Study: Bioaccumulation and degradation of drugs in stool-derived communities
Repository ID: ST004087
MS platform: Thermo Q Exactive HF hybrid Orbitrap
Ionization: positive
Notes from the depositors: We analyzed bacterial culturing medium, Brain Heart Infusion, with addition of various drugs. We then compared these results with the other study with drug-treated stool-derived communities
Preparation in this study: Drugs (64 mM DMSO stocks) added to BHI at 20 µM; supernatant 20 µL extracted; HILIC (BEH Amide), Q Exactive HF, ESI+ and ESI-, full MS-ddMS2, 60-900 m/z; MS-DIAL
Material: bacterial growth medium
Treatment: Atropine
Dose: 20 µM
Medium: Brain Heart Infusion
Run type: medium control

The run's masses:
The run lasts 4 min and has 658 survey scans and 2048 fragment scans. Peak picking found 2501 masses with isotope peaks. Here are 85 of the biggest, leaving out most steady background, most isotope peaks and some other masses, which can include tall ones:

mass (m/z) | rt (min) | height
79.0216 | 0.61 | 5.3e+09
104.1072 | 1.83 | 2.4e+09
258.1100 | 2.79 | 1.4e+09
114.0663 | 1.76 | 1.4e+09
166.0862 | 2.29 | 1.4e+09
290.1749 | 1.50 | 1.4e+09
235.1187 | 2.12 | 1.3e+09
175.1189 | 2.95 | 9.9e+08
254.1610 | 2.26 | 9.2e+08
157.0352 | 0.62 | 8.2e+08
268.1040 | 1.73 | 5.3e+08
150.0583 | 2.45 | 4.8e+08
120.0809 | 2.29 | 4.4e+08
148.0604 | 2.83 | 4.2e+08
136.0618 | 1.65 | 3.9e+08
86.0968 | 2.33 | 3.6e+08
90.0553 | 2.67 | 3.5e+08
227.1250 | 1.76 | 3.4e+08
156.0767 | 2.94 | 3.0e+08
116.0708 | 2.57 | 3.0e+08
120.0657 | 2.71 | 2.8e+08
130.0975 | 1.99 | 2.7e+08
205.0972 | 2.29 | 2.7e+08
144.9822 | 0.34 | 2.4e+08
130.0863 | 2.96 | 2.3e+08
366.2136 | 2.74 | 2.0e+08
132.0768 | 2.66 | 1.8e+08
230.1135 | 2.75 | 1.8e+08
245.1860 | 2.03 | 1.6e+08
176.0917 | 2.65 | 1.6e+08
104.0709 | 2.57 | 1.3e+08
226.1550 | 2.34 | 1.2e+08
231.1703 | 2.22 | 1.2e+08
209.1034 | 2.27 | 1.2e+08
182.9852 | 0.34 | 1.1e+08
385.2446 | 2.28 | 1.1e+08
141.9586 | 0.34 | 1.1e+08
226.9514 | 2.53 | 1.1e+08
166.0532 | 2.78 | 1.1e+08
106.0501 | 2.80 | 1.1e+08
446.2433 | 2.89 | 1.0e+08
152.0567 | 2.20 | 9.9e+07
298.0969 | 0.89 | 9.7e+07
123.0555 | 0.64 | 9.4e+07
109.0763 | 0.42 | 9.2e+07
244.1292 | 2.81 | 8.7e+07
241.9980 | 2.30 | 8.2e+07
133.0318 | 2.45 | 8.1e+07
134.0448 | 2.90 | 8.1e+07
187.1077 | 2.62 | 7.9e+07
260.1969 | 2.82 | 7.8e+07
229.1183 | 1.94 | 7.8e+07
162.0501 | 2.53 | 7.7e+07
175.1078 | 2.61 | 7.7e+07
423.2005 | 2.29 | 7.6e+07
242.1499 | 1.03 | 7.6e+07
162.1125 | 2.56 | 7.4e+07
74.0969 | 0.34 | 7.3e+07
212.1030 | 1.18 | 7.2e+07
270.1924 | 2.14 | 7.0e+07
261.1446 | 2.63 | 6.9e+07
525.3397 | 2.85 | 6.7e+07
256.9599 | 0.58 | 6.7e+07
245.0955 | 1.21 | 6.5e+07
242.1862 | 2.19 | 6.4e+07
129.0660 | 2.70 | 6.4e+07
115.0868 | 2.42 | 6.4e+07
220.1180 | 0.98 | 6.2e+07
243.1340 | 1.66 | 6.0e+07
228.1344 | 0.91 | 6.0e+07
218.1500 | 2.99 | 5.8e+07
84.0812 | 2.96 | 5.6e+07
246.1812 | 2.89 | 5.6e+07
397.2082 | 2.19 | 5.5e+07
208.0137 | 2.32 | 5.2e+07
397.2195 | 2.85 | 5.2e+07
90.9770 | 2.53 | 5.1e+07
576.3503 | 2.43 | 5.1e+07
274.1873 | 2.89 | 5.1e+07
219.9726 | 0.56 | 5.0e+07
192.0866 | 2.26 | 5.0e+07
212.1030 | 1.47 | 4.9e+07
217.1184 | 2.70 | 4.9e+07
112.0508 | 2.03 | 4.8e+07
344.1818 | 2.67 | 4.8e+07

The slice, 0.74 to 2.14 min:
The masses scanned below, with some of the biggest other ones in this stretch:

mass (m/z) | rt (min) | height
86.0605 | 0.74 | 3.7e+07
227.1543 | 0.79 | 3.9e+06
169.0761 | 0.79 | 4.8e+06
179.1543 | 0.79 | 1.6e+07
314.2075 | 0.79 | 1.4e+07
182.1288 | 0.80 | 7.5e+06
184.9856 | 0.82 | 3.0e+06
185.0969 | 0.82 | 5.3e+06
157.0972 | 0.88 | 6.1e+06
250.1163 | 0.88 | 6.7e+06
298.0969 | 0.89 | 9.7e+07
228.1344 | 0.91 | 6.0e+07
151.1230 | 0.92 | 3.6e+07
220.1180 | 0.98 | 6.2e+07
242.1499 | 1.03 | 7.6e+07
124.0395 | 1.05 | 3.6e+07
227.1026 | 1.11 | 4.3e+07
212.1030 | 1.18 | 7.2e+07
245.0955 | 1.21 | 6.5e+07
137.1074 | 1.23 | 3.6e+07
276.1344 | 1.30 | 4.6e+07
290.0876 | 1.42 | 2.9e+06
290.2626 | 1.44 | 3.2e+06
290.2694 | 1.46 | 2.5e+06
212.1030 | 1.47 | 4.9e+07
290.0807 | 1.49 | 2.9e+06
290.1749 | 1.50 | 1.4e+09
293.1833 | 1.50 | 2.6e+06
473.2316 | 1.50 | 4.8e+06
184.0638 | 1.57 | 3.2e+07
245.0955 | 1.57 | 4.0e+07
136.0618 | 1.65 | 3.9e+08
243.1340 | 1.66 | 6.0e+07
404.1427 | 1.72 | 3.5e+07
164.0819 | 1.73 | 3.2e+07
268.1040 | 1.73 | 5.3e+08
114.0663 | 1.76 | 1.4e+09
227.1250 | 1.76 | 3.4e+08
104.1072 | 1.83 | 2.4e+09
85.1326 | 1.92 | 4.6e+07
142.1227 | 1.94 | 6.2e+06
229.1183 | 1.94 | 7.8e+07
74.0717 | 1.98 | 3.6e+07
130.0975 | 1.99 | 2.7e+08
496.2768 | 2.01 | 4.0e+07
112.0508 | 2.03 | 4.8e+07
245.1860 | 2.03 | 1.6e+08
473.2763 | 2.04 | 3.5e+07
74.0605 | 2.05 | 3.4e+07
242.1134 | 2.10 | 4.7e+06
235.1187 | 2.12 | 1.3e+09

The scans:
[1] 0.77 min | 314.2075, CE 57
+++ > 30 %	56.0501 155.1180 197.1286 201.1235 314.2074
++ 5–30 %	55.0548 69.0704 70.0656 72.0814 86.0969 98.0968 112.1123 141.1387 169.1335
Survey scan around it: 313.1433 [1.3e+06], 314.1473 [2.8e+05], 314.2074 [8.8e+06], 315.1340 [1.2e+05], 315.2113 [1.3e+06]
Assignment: Likely formula C15H27N3O4 ([M+H]+, ion C15H28N3O4+).
Peak assignments: 55.0548 C4H7+; 56.0501 C3H6N+; 69.0704 C5H9+; 70.0656 C4H8N+; 72.0814 C4H10N+; 86.0969 C5H12N+; 98.0968 C6H12N+; 112.1123 C7H14N+; 141.1387 C8H17N2+; 155.1180 C8H15N2O+; 169.1335 C9H17N2O+; 197.1286 C10H17N2O2+; 201.1235 C9H17N2O3+; 314.2074 precursor

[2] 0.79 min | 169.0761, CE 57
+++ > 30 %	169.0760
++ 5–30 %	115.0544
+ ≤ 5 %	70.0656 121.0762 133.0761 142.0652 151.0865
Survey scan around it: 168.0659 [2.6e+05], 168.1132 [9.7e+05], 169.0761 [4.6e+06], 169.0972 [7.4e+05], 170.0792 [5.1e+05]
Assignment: [M+H]+ of C11H8N2; a weak lead is Norharman, c1ccc2c(c1)[nH]c1cnccc12 or something close to it. Likely class: Indoles and derivatives.
Peak assignments: 115.0544 C9H7+; 142.0652 C10H8N+; 169.0760 precursor
Structure candidates for C11H8N2 [M+H]+, most likely first: Norharman, c1ccc2c(c1)[nH]c1cnccc12 38%; 5-Carboline, c1ccc2c(c1)[nH]c1ccncc12 4%; something else 58%

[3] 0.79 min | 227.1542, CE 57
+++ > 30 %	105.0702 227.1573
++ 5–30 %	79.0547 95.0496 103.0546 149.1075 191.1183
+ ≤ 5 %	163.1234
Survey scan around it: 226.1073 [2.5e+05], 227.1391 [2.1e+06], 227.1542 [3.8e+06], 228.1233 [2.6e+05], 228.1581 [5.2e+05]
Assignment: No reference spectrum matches. No confident formula. Small ions: 149.1075 C9H13N2+, 105.0702 C8H9+, 103.0546 C8H7+, 79.0547 C6H7+.

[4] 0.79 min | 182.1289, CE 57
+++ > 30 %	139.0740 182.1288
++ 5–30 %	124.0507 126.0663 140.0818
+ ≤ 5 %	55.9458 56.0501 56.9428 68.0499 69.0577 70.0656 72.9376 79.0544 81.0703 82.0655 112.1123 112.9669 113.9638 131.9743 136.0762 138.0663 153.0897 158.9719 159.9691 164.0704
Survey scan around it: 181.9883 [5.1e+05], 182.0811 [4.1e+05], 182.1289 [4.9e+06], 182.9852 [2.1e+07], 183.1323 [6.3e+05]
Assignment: Likely formula C9H15N3O ([M+H]+, ion C9H16N3O+).
Peak assignments: 56.0501 C3H6N+; 68.0499 C4H6N+; 70.0656 C4H8N+; 79.0544 C6H7+; 81.0703 C6H9+; 82.0655 C5H8N+; 112.1123 C7H14N+; 124.0507 C5H6N3O+; 126.0663 C5H8N3O+; 136.0762 C8H10NO+; 138.0663 C6H8N3O+; 139.0740 C6H9N3O+•; 140.0818 C6H10N3O+; 153.0897 C7H11N3O+•; 182.1288 precursor

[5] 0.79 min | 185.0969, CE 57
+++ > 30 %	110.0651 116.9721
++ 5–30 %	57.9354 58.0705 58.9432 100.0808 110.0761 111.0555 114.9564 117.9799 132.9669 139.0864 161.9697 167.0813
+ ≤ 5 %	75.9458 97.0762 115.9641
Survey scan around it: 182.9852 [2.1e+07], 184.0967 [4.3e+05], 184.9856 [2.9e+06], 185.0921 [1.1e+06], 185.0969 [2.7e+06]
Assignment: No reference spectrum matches. No confident formula. Losses from the precursor: C2H5NO2 to 110.0651. The spectrum may be mixed.

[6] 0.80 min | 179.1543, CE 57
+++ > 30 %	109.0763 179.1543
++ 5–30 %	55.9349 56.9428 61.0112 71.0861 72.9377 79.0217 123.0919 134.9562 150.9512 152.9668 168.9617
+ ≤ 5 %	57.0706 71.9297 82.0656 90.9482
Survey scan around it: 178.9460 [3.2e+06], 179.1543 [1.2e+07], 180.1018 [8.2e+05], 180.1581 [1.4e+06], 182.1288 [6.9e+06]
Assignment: Best ion formula, uncertain: C11H19N2+.

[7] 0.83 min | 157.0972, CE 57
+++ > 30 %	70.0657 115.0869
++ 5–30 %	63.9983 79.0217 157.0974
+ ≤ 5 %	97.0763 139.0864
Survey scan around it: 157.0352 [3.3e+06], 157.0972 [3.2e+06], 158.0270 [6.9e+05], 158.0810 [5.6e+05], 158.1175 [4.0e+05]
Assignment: Likely formula C7H12N2O2 ([M+H]+, ion C7H13N2O2+). The spectrum may be mixed.
Peak assignments: 70.0657 C4H8N+; 97.0763 C5H9N2+; 115.0869 C5H11N2O+; 139.0864 C7H11N2O+; 157.0974 precursor
Structure candidates for C7H12N2O2 [M+H]+, most likely first: CC(=O)NC1CCCNC1=O 33%; something else 67%

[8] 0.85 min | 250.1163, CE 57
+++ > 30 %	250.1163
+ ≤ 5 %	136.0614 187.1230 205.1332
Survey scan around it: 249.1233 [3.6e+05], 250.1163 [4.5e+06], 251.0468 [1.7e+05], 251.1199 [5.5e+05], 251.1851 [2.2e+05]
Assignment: Ion formula C10H17N3NaO3+; adduct and structure open. Another ion of the same compound would help confirm this.

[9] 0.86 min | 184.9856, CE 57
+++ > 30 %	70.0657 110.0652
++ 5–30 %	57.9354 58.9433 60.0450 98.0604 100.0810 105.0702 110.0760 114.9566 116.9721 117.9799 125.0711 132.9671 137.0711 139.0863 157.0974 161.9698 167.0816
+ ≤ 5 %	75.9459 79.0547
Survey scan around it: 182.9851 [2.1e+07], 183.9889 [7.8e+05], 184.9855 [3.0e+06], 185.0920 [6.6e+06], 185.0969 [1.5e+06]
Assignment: Reads as inorganic or metal-containing ion. This scan alone may not settle the call. The spectrum may be mixed.

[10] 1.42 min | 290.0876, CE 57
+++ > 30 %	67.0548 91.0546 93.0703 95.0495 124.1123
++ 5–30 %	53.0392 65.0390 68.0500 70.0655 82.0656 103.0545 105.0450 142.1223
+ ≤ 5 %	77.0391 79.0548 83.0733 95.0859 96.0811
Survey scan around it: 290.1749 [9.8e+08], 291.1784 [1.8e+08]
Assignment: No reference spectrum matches. Candidate ion formulas, none certain: C11H16NO8+, score 0.51; C12H20NO3S2+, score 0.08. If C11H16NO8+: assigned ions: 124.1123 C8H14N+, 103.0545 C8H7+, 96.0811 C6H10N+, 95.0859 C7H11+, 95.0495 C6H7O+, 93.0703 C7H9+, 91.0546 C7H7+, 82.0656 C5H8N+, 79.0548 C6H7+, 77.0391 C6H5+, 70.0655 C4H8N+, 68.0500 C4H6N+, 67.0548 C5H7+, 65.0390 C5H5+, 53.0392 C4H5+. The spectrum may be mixed.

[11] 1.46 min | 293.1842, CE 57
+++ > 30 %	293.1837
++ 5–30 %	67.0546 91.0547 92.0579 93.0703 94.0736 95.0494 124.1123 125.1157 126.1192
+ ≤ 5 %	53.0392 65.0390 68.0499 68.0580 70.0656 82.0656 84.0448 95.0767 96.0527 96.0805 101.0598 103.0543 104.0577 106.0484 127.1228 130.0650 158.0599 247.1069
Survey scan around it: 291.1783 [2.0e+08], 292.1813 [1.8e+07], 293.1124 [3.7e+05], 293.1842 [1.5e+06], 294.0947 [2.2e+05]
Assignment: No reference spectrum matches. No confident formula. Small ions: 130.0650 C9H8N+, 124.1123 C8H14N+, 103.0543 C8H7+, 101.0598 C5H9O2+, 95.0494 C6H7O+, 93.0703 C7H9+, 91.0547 C7H7+, 84.0448 C4H6NO+, 82.0656 C5H8N+, 70.0656 C4H8N+, 68.0499 C4H6N+, 67.0546 C5H7+, 65.0390 C5H5+, 53.0392 C4H5+. Possible markers: 130.0650 (indole methylene), 91.0547 (benzyl or tropylium).

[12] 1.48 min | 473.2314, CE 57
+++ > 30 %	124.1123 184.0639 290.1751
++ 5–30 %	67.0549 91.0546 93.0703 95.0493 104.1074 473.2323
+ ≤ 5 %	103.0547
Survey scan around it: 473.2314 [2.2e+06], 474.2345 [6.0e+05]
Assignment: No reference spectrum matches. Candidate ion formulas, none certain: C22H37N2O7S+, score 0.58. If C22H37N2O7S+: fragment formulas: 290.1751 C17H24NO3+, 184.0639 C5H14NO4S+, 124.1123 C8H14N+, 104.1074 C5H14NO+, 103.0547 C8H7+, 95.0493 C6H7O+, 93.0703 C7H9+, 91.0546 C7H7+, 67.0549 C5H7+.

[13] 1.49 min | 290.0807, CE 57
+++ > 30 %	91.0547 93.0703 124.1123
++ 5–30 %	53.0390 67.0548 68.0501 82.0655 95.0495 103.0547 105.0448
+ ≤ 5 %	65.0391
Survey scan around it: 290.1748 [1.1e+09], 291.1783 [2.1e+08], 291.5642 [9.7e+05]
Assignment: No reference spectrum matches. Candidate ion formulas, none certain: C10H16N3O5S+, score 0.69. If right, neutral C10H15N3O5S, [M+H]+. If C10H16N3O5S+: assigned ions: 124.1123 C8H14N+, 105.0448 C6H5N2+, 103.0547 C8H7+, 95.0495 C6H7O+, 93.0703 C7H9+, 91.0547 C7H7+, 82.0655 C5H8N+, 68.0501 C4H6N+, 67.0548 C5H7+, 65.0391 C5H5+, 53.0390 C4H5+. The spectrum may be mixed.

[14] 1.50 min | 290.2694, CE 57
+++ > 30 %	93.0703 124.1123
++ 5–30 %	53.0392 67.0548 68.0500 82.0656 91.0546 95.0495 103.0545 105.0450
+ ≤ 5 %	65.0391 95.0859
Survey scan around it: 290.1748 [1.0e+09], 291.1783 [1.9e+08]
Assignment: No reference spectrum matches. Candidate ion formulas, none certain: C16H36NO3+, score 0.71. If C16H36NO3+: assigned ions: 124.1123 C8H14N+, 95.0859 C7H11+, 95.0495 C6H7O+, 93.0703 C7H9+, 91.0546 C7H7+, 82.0656 C5H8N+, 68.0500 C4H6N+, 67.0548 C5H7+, 65.0391 C5H5+, 53.0392 C4H5+. The spectrum may be mixed.

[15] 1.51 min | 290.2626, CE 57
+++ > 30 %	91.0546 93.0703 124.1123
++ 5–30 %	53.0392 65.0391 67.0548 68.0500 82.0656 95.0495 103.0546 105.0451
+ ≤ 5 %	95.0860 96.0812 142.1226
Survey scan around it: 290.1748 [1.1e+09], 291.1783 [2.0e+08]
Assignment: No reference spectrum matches. Candidate ion formulas, none certain: C15H36N3S+, score 0.12. Small ions: 82.0656 C5H8N+, 68.0500 C4H6N+, 67.0548 C5H7+, 65.0391 C5H5+, 53.0392 C4H5+. The spectrum may be mixed.

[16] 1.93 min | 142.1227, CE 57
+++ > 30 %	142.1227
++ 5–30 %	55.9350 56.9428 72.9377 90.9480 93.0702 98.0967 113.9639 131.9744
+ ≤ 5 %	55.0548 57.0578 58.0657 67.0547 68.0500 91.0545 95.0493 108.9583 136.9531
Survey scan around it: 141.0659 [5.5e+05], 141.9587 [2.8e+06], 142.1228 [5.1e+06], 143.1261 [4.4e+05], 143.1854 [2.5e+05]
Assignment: Reads as inorganic or metal-containing ion.

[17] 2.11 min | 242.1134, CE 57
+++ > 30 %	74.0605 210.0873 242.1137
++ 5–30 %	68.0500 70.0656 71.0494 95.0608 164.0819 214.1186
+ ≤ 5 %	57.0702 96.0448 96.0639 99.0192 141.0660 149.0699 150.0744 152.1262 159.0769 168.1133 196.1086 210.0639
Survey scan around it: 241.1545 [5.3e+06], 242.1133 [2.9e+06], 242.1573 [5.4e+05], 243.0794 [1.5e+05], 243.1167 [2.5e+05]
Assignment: Likely formula C10H15N3O4 ([M+H]+, ion C10H16N3O4+). Likely class: Carboxylic acids and derivatives.
Peak assignments: 57.0702 C4H9+; 68.0500 C4H6N+; 70.0656 C4H8N+; 71.0494 C4H7O+; 74.0605 C3H8NO+; 95.0608 C5H7N2+; 96.0448 C5H6NO+; 99.0192 C3H3N2O2+; 141.0660 C6H9N2O2+; 159.0769 C6H11N2O3+; 164.0819 C8H10N3O+; 168.1133 C8H14N3O+; 196.1086 C9H14N3O2+; 210.0873 C9H12N3O3+; 214.1186 C9H16N3O3+; 242.1137 precursor
Structure candidates for C10H15N3O4 [M+H]+, most likely first: COCC(NC(=O)C1CCCN1C#N)C(=O)O (in silico) 8%; 2-imino-3-methylene-5-(carboxy-threoninyl)pyrrolidine, C=C1CC(C(=O)NC(C(=O)O)C(C)O)NC1=N 4%; something else 88%

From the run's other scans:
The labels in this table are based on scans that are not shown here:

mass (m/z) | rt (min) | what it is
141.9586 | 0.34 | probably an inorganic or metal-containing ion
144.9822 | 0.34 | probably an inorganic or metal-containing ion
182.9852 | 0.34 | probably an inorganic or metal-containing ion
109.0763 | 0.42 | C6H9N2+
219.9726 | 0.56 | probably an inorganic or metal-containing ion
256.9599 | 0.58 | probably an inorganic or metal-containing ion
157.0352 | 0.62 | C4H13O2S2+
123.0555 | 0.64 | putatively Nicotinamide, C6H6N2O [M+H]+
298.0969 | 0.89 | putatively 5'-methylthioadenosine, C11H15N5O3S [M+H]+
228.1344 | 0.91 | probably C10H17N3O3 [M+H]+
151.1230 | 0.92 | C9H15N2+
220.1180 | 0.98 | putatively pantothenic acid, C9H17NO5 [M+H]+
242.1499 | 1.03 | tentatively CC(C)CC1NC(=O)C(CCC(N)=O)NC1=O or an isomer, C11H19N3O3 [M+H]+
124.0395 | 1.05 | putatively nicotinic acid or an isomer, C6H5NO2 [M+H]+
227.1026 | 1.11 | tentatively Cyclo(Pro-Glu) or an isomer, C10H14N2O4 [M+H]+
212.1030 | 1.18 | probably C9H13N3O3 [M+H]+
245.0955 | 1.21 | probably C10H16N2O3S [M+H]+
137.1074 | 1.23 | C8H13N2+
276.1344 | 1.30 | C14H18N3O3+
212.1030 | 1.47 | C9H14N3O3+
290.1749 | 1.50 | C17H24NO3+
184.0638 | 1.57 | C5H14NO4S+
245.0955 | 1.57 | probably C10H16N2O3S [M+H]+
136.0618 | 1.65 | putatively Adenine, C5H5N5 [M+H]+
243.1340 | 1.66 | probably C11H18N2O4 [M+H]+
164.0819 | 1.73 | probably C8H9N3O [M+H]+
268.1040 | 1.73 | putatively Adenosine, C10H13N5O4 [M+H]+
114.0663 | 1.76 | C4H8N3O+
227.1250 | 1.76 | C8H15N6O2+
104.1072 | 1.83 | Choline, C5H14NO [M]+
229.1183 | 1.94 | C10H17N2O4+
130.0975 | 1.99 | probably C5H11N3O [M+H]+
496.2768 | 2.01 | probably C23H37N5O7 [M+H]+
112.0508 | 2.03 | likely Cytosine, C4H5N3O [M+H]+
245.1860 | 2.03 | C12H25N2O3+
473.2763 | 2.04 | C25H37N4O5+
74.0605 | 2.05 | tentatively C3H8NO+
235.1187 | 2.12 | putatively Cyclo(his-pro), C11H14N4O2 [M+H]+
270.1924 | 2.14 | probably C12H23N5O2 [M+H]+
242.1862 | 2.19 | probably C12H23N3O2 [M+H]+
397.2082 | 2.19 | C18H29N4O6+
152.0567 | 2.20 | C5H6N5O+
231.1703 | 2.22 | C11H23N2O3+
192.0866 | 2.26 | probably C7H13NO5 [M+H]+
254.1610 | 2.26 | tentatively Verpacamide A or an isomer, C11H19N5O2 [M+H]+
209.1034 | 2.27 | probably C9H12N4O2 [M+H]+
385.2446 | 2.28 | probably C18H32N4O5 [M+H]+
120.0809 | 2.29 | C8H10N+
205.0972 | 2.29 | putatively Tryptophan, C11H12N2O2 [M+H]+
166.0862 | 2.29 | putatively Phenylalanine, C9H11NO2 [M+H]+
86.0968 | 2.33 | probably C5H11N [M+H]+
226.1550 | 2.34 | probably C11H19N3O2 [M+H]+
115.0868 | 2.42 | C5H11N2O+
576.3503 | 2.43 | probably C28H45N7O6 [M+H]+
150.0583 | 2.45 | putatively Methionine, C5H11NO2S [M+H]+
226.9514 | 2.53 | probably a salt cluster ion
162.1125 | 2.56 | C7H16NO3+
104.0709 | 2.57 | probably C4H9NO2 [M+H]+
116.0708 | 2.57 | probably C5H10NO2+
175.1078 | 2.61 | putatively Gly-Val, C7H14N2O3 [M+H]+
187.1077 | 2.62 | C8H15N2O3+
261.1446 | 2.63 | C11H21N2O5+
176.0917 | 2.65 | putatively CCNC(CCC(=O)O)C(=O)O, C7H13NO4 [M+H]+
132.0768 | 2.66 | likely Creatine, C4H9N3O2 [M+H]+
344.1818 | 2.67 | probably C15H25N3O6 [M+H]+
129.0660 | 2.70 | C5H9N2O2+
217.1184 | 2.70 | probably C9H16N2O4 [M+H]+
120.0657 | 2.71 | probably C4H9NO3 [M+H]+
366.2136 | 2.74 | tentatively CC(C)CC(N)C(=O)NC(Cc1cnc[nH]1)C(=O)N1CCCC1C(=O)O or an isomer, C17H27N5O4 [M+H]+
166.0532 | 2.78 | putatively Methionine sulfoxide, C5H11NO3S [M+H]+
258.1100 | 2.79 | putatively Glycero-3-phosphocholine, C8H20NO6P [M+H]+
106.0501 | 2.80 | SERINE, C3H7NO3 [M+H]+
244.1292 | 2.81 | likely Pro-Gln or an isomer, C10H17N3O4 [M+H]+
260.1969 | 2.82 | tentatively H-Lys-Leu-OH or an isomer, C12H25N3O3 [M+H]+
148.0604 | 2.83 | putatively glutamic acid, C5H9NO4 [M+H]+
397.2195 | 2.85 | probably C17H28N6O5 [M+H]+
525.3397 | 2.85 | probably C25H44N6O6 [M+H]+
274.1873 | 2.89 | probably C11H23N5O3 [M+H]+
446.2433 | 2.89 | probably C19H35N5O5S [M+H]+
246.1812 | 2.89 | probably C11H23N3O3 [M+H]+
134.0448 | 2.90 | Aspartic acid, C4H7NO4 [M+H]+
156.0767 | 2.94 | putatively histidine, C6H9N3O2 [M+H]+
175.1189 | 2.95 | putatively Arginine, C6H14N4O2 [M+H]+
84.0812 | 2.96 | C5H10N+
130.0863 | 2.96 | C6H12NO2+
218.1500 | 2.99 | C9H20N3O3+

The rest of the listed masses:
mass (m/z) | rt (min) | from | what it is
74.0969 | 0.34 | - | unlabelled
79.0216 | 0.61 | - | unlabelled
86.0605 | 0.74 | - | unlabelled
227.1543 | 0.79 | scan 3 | unlabelled
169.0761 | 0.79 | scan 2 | tentatively Norharman or an isomer, C11H8N2 [M+H]+
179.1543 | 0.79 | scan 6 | tentatively C11H19N2+
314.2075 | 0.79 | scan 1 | probably C15H27N3O4 [M+H]+
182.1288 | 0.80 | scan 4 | probably C9H15N3O [M+H]+
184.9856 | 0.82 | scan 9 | probably an inorganic or metal-containing ion
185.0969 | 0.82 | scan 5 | unlabelled
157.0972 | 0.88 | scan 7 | probably C7H12N2O2 [M+H]+ (the spectrum may be mixed)
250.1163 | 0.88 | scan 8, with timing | probably [M+Na]+ of the molecule that gives 228.1344 (C10H17N3O3)
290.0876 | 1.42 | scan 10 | unlabelled
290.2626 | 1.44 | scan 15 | unlabelled
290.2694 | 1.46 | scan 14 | unlabelled
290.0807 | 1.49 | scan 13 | unlabelled
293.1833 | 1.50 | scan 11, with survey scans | probably an isotope peak of 290.1749
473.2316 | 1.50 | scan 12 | unlabelled
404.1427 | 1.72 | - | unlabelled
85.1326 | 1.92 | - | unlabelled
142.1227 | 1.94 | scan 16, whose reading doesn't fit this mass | unlabelled
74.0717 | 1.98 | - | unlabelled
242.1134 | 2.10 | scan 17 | probably C10H15N3O4 [M+H]+
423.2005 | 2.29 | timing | probably [M+K]+ of the molecule that gives 385.2446 (C18H32N4O5)
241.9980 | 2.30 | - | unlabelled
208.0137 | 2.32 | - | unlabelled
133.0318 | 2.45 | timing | probably [M+H-NH3]+ of the molecule that gives 150.0583 (putatively Methionine)
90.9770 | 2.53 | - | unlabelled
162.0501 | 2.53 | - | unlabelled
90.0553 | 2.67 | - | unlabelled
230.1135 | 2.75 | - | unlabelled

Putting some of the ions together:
- At 0.91 min, 2 masses probably come from one molecule, C10H17N3O3: 228.1344 [M+H]+ and 250.1163 [M+Na]+.
- At 2.28 min, 2 masses probably come from one molecule, C18H32N4O5: 385.2446 [M+H]+ and 423.2005 [M+K]+.
- At 2.45 min, 2 masses probably come from one molecule, putatively Methionine (C5H11NO2S): 150.0583 [M+H]+ and 133.0318 [M+H-NH3]+.